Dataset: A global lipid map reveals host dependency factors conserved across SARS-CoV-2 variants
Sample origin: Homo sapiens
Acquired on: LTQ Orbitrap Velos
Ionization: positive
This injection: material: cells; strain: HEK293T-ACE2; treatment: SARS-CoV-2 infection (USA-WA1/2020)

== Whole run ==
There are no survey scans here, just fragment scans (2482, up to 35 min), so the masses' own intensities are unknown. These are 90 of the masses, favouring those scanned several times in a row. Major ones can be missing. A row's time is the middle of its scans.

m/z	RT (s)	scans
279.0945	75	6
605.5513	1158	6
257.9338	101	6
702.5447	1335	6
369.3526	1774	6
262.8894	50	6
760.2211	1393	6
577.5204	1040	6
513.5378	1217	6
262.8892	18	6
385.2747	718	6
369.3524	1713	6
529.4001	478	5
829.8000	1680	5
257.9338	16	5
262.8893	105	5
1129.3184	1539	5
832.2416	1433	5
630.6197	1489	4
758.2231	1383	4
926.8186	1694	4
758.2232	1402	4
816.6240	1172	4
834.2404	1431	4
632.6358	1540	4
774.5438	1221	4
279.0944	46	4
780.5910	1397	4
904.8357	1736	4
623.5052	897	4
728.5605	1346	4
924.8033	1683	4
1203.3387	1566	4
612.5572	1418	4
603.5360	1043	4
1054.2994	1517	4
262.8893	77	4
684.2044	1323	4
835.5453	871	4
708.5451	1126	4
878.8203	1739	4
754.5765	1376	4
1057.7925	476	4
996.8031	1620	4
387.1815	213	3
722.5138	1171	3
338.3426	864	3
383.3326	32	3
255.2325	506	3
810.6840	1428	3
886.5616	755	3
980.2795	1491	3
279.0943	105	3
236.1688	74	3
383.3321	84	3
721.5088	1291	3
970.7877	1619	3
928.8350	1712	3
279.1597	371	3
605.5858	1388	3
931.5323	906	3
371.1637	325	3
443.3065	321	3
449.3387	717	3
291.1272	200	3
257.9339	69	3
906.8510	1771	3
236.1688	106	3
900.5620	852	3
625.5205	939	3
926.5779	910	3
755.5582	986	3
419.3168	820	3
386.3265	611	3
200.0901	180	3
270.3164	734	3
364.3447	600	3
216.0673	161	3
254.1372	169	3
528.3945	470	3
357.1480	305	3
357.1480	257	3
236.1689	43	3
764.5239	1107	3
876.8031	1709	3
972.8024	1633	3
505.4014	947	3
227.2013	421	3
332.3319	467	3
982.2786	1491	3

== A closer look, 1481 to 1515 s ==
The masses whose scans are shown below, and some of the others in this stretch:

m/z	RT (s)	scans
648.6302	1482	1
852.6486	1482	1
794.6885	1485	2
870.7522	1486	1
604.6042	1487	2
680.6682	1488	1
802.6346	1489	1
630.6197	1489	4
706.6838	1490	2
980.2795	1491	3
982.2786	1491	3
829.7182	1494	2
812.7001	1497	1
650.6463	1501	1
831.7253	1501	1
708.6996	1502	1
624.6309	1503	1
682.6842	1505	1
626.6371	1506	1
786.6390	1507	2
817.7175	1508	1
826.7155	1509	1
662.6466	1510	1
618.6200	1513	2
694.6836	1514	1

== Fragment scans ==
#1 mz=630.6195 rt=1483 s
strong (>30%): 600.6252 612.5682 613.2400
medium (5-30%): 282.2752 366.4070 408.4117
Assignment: Ion formula C42H80NO2+; adduct and structure open. A better scan would help confirm this. Some main peaks are unassigned, so the spectrum may be mixed.

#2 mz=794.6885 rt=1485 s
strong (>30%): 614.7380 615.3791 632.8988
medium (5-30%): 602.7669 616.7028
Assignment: Ion formula C48H92NO7+; adduct and structure open. A better scan would help confirm this. Some main peaks are unassigned, so the spectrum may be mixed.

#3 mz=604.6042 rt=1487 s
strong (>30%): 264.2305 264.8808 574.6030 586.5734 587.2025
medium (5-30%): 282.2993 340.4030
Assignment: Ion formula C40H78NO2+; adduct and structure open. A better scan would help confirm this.

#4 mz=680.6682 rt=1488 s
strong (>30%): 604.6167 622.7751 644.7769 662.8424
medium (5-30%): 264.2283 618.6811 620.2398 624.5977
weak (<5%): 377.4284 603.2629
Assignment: Likely inorganic or metal-containing ion.

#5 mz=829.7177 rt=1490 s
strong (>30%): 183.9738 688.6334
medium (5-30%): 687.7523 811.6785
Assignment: Tentative composition C48H98N2O6P+.

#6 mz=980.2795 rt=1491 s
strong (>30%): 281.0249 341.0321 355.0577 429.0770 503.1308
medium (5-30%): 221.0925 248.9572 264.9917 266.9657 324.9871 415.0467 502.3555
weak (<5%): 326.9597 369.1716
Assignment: Likely siloxane background ion. A better scan would help confirm this.

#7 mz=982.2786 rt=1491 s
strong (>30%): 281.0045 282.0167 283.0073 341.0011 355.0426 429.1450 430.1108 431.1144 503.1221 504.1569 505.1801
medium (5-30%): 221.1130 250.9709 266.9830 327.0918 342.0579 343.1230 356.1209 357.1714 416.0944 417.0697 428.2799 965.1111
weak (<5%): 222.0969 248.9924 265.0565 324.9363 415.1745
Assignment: Likely siloxane background ion. A better scan would help confirm this.

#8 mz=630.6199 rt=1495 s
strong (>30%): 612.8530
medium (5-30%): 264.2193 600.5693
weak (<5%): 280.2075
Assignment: Ion formula C42H80NO2+; adduct and structure open. A better scan would help confirm this. Some main peaks are unassigned, so the spectrum may be mixed.

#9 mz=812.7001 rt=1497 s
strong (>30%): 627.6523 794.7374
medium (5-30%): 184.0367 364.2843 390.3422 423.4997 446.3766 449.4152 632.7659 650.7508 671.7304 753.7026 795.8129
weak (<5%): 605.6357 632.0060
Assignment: Tentative composition C48H94NO8+. A better scan would help confirm this. Some main peaks are unassigned, so the spectrum may be mixed.

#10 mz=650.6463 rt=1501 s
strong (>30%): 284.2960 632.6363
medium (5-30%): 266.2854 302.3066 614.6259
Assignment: Tentatively the lipid Cer 42:1;O2 (C42H83NO3, [M+H]+).
Fragment ions:
- 266.2854: C18H36N+
- 284.2960: C18H38NO+
- 302.3066: C18H40NO2+
- 614.6259: C42H80NO+ (loss of 2 H2O)
- 632.6363: C42H82NO2+ (loss of H2O)

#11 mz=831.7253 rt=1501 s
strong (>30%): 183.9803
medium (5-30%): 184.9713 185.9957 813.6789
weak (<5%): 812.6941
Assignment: Tentative composition C48H98N2O6P+. The selected precursor is its M+2 isotope peak.

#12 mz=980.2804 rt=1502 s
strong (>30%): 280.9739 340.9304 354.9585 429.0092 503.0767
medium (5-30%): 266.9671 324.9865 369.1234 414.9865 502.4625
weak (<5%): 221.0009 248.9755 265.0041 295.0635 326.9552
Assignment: Likely siloxane background ion. A better scan would help confirm this.

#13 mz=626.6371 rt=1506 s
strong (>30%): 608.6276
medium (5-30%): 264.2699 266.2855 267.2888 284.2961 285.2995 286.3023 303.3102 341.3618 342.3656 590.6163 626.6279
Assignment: Ion formula C40H82NO3+; adduct and structure open. The selected precursor is its M+2 isotope peak.

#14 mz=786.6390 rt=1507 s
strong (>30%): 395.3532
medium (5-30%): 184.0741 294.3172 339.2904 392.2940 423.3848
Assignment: Tentatively the lipid PE O-40:2 (C45H88NO7P, [M+H]+).
Fragment ions:
- 184.0741: C5H15NO4P+
- 294.3172: C20H40N+
- 339.2904: C21H39O3+
- 392.2940: C20H43NO4P+
- 395.3532: C25H47O3+
- 423.3848: C27H51O3+

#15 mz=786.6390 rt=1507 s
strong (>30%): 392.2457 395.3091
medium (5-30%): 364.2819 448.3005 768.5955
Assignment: Ion formula C45H89NO7P+; adduct and structure open. A better scan would help confirm this.

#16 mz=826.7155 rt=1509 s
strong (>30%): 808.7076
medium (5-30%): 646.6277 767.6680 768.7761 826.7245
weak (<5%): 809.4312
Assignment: Tentatively the lipid HexCer 43:0;O3 (C49H97NO9, [M+H-H2O]+).
Fragment ions:
- 808.7076: C49H94NO7+ (loss of H2O)
- 826.7245: C49H96NO8+ (precursor)

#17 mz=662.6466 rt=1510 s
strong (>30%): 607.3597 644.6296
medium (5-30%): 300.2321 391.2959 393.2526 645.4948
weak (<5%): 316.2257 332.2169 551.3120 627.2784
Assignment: Tentative composition C43H84NO3+.

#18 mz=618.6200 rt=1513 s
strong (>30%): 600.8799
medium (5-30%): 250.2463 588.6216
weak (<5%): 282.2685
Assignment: Likely inorganic or metal-containing ion.

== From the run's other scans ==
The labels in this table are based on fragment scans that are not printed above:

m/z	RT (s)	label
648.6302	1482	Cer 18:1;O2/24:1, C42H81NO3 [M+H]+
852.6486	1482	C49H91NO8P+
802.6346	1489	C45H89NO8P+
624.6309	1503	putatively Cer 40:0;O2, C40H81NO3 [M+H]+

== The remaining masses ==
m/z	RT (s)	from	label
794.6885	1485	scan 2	probably C48H92NO7+ (the spectrum may be mixed)
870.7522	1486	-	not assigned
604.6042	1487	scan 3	probably C40H78NO2+
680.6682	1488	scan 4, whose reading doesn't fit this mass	not assigned
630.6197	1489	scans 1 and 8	probably C42H80NO2+ (the spectrum may be mixed)
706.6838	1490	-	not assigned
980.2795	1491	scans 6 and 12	probably a siloxane background ion
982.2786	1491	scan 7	probably a siloxane background ion
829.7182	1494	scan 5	tentatively C48H98N2O6P+
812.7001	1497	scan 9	tentatively C48H94NO8+ (the spectrum may be mixed)
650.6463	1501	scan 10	tentatively Cer 42:1;O2, C42H83NO3 [M+H]+
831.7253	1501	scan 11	perhaps an isotope peak of C48H98N2O6P+
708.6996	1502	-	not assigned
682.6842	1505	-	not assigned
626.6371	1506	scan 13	perhaps an isotope peak of C40H82NO3+
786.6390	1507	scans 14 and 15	tentatively PE O-40:2, C45H88NO7P [M+H]+
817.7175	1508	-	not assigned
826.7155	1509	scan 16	tentatively HexCer 43:0;O3, C49H97NO9 [M+H-H2O]+
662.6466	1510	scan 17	tentatively C43H84NO3+
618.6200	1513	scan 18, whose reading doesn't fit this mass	not assigned
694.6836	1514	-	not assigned